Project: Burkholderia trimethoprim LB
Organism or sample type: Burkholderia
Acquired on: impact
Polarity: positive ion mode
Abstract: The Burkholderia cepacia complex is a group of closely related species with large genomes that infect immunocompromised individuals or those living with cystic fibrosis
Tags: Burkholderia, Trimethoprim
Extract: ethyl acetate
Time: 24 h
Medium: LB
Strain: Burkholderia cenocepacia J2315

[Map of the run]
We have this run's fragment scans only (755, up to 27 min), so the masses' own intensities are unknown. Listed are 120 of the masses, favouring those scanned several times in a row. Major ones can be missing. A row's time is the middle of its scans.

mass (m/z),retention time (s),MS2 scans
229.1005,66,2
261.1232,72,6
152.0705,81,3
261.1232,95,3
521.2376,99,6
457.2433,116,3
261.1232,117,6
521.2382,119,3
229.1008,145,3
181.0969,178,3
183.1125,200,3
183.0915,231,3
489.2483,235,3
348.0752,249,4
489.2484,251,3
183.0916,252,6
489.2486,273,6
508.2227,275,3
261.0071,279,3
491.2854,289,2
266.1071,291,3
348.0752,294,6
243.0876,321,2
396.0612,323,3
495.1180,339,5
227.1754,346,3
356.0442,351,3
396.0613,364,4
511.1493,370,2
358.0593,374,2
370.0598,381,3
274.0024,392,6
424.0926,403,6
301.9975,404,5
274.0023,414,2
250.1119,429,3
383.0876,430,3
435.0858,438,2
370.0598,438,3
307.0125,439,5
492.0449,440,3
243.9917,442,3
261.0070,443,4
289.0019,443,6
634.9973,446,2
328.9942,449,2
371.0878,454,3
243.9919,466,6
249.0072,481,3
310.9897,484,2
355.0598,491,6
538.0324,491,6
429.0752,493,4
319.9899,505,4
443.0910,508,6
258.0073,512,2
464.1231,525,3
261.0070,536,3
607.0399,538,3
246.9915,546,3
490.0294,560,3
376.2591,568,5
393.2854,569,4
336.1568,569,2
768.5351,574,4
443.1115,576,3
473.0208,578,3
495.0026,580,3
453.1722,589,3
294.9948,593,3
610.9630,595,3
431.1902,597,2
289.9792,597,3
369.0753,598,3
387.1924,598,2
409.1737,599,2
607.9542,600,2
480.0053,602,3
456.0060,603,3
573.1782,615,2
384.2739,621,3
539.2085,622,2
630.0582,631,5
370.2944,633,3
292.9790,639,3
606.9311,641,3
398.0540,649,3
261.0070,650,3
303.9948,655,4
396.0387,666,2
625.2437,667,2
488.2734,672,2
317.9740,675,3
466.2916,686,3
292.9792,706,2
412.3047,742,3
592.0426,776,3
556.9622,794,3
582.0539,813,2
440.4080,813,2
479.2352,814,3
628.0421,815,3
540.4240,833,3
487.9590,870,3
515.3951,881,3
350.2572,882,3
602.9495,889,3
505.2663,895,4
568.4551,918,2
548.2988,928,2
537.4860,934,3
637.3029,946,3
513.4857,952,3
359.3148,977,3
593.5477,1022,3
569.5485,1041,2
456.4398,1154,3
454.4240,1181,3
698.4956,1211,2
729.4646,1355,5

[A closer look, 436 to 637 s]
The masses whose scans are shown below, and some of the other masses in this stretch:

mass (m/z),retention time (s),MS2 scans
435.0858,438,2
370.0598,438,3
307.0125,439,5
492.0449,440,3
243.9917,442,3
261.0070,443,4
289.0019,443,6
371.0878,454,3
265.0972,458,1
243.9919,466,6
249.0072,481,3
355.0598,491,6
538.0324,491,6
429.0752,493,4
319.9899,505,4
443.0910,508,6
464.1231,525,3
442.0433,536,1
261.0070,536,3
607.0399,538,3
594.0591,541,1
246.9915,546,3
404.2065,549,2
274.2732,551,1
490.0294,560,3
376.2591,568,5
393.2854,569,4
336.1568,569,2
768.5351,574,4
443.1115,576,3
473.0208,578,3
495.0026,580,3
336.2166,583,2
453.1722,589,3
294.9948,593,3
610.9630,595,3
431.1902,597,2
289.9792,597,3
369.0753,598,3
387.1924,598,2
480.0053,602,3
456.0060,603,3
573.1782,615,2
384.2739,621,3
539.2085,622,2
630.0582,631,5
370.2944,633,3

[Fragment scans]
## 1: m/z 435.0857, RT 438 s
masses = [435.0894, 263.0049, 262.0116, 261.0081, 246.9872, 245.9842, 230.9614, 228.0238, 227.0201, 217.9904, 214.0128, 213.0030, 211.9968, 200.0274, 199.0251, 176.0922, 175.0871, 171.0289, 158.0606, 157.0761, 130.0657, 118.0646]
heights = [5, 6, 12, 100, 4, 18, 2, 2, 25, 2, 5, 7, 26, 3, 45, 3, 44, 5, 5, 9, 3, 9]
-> By mass alone: 157.0761 C10H9N2+, 118.0646 C8H8N+.

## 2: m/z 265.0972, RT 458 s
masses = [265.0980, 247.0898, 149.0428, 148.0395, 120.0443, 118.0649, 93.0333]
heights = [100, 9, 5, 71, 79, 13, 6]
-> C16H13N2O2+; most likely C16H12N2O2 as [M+H]+. No structure assigned.
Annotated peaks: 93.0333 C6H5O+; 118.0649 C8H8N+; 120.0443 C7H6NO+; 148.0395 C8H6NO2+; 265.0980 C16H13N2O2+ (precursor)
Chance of each structure for C16H12N2O2 [M+H]+: O=C1Nc2ccccc2C(=O)N2c3ccccc3CC12 (0.45); 2-hydroxy-2-(1H-indol-3-yl)-1H-indol-3-one, O=C1c2ccccc2NC1(O)c1c[nH]c2ccccc12 (0.04); not listed (0.51)

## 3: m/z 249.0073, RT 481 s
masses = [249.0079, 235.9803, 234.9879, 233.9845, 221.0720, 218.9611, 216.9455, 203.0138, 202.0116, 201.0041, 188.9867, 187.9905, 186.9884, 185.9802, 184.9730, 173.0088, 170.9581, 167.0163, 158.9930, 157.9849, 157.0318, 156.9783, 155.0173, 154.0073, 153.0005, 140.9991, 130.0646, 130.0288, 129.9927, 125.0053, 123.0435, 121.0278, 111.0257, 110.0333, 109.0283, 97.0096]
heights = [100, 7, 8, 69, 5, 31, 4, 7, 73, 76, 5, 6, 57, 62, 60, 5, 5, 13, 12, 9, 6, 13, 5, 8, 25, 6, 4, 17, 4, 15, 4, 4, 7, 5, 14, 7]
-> C9H13O2S3+; most likely C9H12O2S3 as [M+H]+. No structure assigned.
Annotated peaks: 109.0283 C6H5O2+; 111.0257 C6H7S+; 121.0278 C7H5O2+; 123.0435 C7H7O2+; 125.0053 C6H5OS+; 153.0005 C7H5O2S+; 156.9783 C6H5OS2+ loss of C3H8OS; 157.0318 C7H9O2S+ loss of C2H4S2; 157.9849 C6H6OS2+•; 158.9930 C6H7OS2+ loss of C3H6OS; 167.0163 C8H7O2S+; 173.0088 C7H9OS2+ loss of C2H4OS; 184.9730 C7H5O2S2+; 185.9802 C7H6O2S2+•; 186.9884 C7H7O2S2+ loss of C2H6S; 188.9867 C7H9S3+ loss of C2H4O2; 201.0041 C8H9O2S2+ loss of CH4S; 202.0116 C8H10O2S2+•; 218.9611 C7H7O2S3+ loss of C2H6; 233.9845 C8H10O2S3+•; 249.0079 C9H13O2S3+ (precursor)

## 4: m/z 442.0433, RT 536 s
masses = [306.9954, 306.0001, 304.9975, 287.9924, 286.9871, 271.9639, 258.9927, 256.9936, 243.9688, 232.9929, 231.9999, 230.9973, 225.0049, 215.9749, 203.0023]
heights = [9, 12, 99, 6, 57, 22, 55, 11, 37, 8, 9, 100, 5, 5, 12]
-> Probably not a sample metabolite as such: iron adduct ion, FeC16H20NO10+.

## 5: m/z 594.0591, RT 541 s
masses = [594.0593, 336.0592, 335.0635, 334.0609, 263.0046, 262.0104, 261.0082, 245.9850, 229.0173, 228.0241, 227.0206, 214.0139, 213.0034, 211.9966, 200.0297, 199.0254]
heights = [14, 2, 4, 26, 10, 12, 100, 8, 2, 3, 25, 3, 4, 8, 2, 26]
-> Not annotated.

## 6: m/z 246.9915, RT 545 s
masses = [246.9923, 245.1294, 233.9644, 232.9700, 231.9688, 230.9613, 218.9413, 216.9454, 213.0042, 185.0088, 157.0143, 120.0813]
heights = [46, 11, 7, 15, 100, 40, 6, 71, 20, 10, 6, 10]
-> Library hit: CSC1=CC(=O)C(SC)=C(SC)C1=O; C9H10O2S3; [M+H]+.
Annotated peaks: 185.0088 C8H9OS2+ loss of CH2OS; 213.0042 C9H9O2S2+ loss of H2S; 216.9454 C7H5O2S3+ loss of C2H6; 230.9613 C8H7O2S3+ loss of CH4; 231.9688 C8H8O2S3+•; 246.9923 C9H11O2S3+ (precursor)

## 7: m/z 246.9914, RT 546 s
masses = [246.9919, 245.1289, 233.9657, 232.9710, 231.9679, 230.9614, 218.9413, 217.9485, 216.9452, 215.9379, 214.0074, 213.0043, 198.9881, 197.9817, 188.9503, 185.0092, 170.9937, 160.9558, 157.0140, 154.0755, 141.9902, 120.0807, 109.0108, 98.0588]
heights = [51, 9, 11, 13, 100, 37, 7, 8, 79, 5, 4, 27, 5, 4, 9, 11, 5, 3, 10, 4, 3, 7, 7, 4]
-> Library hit: S(C)C1=C(SC)C(=O)C(SC)=CC1=O; C9H10O2S3; [M+H]+.
Annotated peaks: 185.0092 C8H9OS2+ loss of CH2OS; 188.9503 C6H5OS3+ loss of C3H6O; 213.0043 C9H9O2S2+ loss of H2S; 216.9452 C7H5O2S3+ loss of C2H6; 230.9614 C8H7O2S3+ loss of CH4; 231.9679 C8H8O2S3+•; 246.9919 C9H11O2S3+ (precursor)

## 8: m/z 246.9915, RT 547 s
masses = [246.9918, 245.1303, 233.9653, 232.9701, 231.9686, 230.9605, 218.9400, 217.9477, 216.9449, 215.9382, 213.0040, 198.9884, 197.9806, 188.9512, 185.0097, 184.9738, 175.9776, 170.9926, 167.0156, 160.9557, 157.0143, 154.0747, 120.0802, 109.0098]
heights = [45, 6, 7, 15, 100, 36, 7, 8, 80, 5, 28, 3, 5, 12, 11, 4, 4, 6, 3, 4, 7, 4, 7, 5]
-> [M+H]+ of C9H10O2S3; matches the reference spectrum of CSC1=CC(=O)C(SC)=C(SC)C1=O.
Annotated peaks: 185.0097 C8H9OS2+ loss of CH2OS; 213.0040 C9H9O2S2+ loss of H2S; 216.9449 C7H5O2S3+ loss of C2H6; 230.9605 C8H7O2S3+ loss of CH4; 231.9686 C8H8O2S3+•; 246.9918 C9H11O2S3+ (precursor)

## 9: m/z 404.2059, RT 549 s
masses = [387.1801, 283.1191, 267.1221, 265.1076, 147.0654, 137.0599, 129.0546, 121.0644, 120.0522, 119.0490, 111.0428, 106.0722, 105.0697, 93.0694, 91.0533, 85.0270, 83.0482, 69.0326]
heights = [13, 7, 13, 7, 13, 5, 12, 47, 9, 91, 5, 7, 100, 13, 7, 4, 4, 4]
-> C22H30NO6+; most likely C22H26O6 as [M+NH4]+. No structure assigned.
Annotated peaks: 91.0533 C7H7+; 93.0694 C7H9+; 105.0697 C8H9+; 119.0490 C8H7O+; 121.0644 C8H9O+; 129.0546 C6H9O3+; 137.0599 C8H9O2+; 147.0654 C6H11O4+; 265.1076 C14H17O5+; 267.1221 C14H19O5+; 387.1801 C22H27O6+ loss of NH3
Chance of each structure for C22H26O6 [M+NH4]+: Cc1ccc(C2OC3COC(c4ccc(C)cc4)OC3C(C(O)CO)O2)cc1 (0.38); Cc1ccc(C2OCC(C(O)C(O)C3COC(c4ccc(C)cc4)O3)O2)cc1 (0.07); Cc1ccccc1C1OC2COC(c3ccccc3C)OC2C(C(O)CO)O1 (0.04); Cc1ccc(C2OCC(C3OC(c4ccc(C)cc4)OC3C(O)CO)O2)cc1 (0.04); Cc1cccc(C2OC3COC(c4cccc(C)c4)OC3C(C(O)CO)O2)c1 (0.03); not listed (0.44)

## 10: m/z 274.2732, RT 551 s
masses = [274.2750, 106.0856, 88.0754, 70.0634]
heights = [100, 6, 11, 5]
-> The ion is C16H36NO2+.
Annotated peaks: 88.0754 C4H10NO+; 106.0856 C4H12NO2+; 274.2750 C16H36NO2+ (precursor)

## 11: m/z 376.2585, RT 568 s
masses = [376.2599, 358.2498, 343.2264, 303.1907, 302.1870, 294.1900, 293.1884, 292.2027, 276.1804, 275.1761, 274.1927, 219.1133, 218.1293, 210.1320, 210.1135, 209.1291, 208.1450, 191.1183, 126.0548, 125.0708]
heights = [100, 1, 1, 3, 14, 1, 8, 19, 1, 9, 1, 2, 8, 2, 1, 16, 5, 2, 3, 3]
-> [M+H]+ of C21H33N3O3, probably CC(C)(C)C(=O)Nc1cc(NC(=O)C(C)(C)C)cc(NC(=O)C(C)(C)C)c1.
Annotated peaks: 125.0708 C6H9N2O+; 126.0548 C6H8NO2+; 191.1183 C11H15N2O+; 208.1450 C11H18N3O+; 209.1291 C11H17N2O2+; 210.1135 C11H16NO3+; 218.1293 C12H16N3O+; 219.1133 C12H15N2O2+; 275.1761 C16H23N2O2+ from *c1cc(NC(=O)C(C)(C)C)cc(NC(=O)C(C)(C)C)c1; 292.2027 C16H26N3O2+ from *Nc1cc(NC(=O)C(C)(C)C)cc(NC(=O)C(C)(C)C)c1; 293.1884 C19H23N3+•; 302.1870 C17H24N3O2+ loss of C4H10O; 376.2599 C21H34N3O3+ (precursor)
Chance of each structure for C21H33N3O3 [M+H]+: CC(C)(C)C(=O)Nc1cc(NC(=O)C(C)(C)C)cc(NC(=O)C(C)(C)C)c1 (0.71); not listed (0.29)

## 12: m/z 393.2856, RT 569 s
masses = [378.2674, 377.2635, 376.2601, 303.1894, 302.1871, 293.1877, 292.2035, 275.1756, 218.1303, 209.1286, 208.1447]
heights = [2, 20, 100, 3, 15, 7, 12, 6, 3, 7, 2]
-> Appears at about the same time as scan 11, and together they fit one molecule, C21H33N3O3, as [M+H]+ there and [M+NH4]+ here. So this ion is probably C21H37N4O3+.
Annotated peaks: 209.1286 C11H17N2O2+; 275.1756 C16H23N2O2+; 292.2035 C18H28O3+•; 302.1871 C19H26O3+•; 376.2601 C21H34N3O3+ loss of NH3

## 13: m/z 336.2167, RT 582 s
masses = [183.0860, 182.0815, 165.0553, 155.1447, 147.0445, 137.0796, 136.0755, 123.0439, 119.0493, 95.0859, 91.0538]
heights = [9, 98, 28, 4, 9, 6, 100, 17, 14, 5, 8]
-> Neutral formula C19H29NO4 ([M+H]+); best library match C10:0 N-Acyl Tyrosine, SMILES c1(O)ccc(CC(NC(=O)CCCCCCCCC)C(=O)O)cc1.
Annotated peaks: 91.0538 C7H7+ benzyl/tropylium; 95.0859 C7H11+; 119.0493 C8H7O+; 123.0439 C7H7O2+; 136.0755 C8H10NO+ tyrosine immonium; 147.0445 C9H7O2+; 165.0553 C9H9O3+ from *C(Cc1ccc(O)cc1)C(=O)O; 182.0815 C9H12NO3+ from *NC(Cc1ccc(O)cc1)C(=O)O

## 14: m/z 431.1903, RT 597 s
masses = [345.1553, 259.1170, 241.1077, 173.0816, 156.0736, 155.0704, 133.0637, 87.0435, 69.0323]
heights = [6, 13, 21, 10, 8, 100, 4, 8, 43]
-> Tentatively CC1CC(=O)OC(C)CC(=O)OC(C)CC(=O)OC(C)CC(=O)OC(C)CC(=O)O1 (C20H30O10, [M+H]+).
Annotated peaks: 87.0435 C4H7O2+; 155.0704 C8H11O3+; 173.0816 C8H13O4+; 241.1077 C12H17O5+; 259.1170 C12H19O6+; 345.1553 C16H25O8+ loss of C4H6O2
Chance of each structure for C20H30O10 [M+H]+: CC1CC(=O)OC(C)CC(=O)OC(C)CC(=O)OC(C)CC(=O)OC(C)CC(=O)O1 (0.56); not listed (0.44)

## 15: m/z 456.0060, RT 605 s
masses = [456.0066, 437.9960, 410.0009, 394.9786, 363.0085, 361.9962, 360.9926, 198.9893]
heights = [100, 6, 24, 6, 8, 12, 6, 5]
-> Level 4: C14H5F3N7O6P | [M+H]+.
Annotated peaks: 410.0009 C13H4F3N7O4P+ loss of CH2O2; 456.0066 C14H6F3N7O6P+ (precursor)

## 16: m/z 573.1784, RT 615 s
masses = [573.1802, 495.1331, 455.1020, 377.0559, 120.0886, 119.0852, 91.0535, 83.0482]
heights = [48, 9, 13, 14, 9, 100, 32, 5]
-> Precursor ion composition C31H22FN8O3+; no structure assigned.
Annotated peaks: 91.0535 C7H7+; 119.0852 C9H11+; 455.1020 C22H12FN8O3+; 495.1331 C25H16FN8O3+ loss of C6H6; 573.1802 C31H22FN8O3+ (precursor)

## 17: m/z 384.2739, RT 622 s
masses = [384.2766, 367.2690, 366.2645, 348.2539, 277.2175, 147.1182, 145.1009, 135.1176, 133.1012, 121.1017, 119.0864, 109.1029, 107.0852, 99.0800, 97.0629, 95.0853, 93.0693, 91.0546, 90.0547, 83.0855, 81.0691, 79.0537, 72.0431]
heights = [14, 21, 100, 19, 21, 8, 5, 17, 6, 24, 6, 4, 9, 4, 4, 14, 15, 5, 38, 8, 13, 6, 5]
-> C21H38NO5+; most likely C21H37NO5 as [M+H]+. No structure assigned.
Annotated peaks: 79.0537 C6H7+; 81.0691 C6H9+; 83.0855 C6H11+; 90.0547 C3H8NO2+; 91.0546 C7H7+; 93.0693 C7H9+; 95.0853 C7H11+; 99.0800 C6H11O+; 107.0852 C8H11+; 119.0864 C9H11+; 121.1017 C9H13+; 133.1012 C10H13+; 135.1176 C10H15+; 145.1009 C11H13+; 348.2539 C21H34NO3+ loss of 2 H2O; 366.2645 C21H36NO4+ loss of H2O; 384.2766 C21H38NO5+ (precursor)

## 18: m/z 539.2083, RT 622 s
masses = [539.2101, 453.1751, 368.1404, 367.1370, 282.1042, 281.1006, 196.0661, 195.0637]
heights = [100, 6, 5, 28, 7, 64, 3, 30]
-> The ion is C24H36NaO12+.
Annotated peaks: 195.0637 C8H12NaO4+; 281.1006 C12H18NaO6+; 367.1370 C16H24NaO8+; 453.1751 C22H29O10+; 539.2101 C24H36NaO12+ (precursor)

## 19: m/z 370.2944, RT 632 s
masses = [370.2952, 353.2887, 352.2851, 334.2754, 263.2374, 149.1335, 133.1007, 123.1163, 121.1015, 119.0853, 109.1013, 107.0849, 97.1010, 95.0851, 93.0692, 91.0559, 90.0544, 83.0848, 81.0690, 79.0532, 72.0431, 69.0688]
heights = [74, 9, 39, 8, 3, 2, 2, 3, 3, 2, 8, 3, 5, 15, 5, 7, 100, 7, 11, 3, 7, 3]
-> The ion is C21H40NO4+.
Annotated peaks: 81.0690 C6H9+; 83.0848 C6H11+; 90.0544 C3H8NO2+; 93.0692 C7H9+; 95.0851 C7H11+; 97.1010 C7H13+; 109.1013 C8H13+; 334.2754 C21H36NO2+ loss of 2 H2O; 352.2851 C21H38NO3+ loss of H2O; 370.2952 C21H40NO4+ (precursor)

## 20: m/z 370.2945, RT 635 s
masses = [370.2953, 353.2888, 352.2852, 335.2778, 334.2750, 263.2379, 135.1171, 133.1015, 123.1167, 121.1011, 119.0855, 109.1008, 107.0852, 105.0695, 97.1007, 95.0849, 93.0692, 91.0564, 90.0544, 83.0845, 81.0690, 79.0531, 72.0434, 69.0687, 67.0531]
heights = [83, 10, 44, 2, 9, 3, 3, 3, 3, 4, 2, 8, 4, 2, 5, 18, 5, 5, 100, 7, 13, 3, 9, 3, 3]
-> The ion is C21H40NO4+.
Annotated peaks: 81.0690 C6H9+; 90.0544 C3H8NO2+; 93.0692 C7H9+; 95.0849 C7H11+; 97.1007 C7H13+; 107.0852 C8H11+; 109.1008 C8H13+; 121.1011 C9H13+; 334.2750 C21H36NO2+ loss of 2 H2O; 352.2852 C21H38NO3+ loss of H2O; 370.2953 C21H40NO4+ (precursor)

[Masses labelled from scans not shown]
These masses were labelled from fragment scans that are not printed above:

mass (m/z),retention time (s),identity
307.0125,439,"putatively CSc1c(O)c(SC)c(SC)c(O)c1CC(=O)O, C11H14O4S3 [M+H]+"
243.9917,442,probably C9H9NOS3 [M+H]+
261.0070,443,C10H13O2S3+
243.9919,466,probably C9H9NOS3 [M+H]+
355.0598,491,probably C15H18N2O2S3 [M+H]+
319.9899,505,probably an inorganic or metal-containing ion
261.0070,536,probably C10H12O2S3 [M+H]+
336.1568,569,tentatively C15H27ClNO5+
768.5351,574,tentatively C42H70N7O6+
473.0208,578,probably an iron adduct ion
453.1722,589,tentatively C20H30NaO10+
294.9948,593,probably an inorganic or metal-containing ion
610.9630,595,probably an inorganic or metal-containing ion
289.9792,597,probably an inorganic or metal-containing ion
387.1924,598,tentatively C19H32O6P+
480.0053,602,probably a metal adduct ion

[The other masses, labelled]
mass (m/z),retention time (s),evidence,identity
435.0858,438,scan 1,unlabelled
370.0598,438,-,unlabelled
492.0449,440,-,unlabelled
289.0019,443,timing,probably [M+H-H2O]+ of the molecule that gives 307.0125 (putatively CSc1c(O)c(SC)c(SC)c(O)c1CC(=O)O)
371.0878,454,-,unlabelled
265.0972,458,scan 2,probably C16H12N2O2 [M+H]+
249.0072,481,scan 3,probably C9H12O2S3 [M+H]+
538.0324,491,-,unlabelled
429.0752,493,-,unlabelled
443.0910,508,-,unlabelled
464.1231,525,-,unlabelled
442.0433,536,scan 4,probably an iron adduct ion
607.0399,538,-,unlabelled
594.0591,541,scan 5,unlabelled
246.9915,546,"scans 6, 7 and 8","putatively CSC1=CC(=O)C(SC)=C(SC)C1=O, C9H10O2S3 [M+H]+"
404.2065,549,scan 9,probably C22H26O6 [M+NH4]+
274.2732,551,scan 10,C16H36NO2+
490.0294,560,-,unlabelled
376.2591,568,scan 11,"likely CC(C)(C)C(=O)Nc1cc(NC(=O)C(C)(C)C)cc(NC(=O)C(C)(C)C)c1, C21H33N3O3 [M+H]+, usually a lab contaminant"
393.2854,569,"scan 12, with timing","probably [M+NH4]+ of the molecule that gives 376.2591 (C21H33N3O3), usually a lab contaminant"
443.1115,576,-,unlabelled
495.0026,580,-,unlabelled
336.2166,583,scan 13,"putatively C10:0 N-Acyl Tyrosine, C19H29NO4 [M+H]+"
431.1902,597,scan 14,"tentatively CC1CC(=O)OC(C)CC(=O)OC(C)CC(=O)OC(C)CC(=O)OC(C)CC(=O)O1, C20H30O10 [M+H]+, usually a lab contaminant"
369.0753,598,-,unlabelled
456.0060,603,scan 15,probably C14H5F3N7O6P [M+H]+
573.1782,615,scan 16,C31H22FN8O3+
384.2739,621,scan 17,probably C21H37NO5 [M+H]+
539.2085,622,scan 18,C24H36NaO12+
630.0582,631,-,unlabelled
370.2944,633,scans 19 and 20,C21H40NO4+

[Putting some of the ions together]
- At 439 s, 2 masses probably come from one molecule, putatively CSc1c(O)c(SC)c(SC)c(O)c1CC(=O)O (C11H14O4S3): 307.0125 [M+H]+ and 289.0019 [M+H-H2O]+.
- At 568 s, 2 masses probably come from one molecule, likely CC(C)(C)C(=O)Nc1cc(NC(=O)C(C)(C)C)cc(NC(=O)C(C)(C)C)c1 (C21H33N3O3), usually a lab contaminant: 376.2591 [M+H]+ and 393.2854 [M+NH4]+.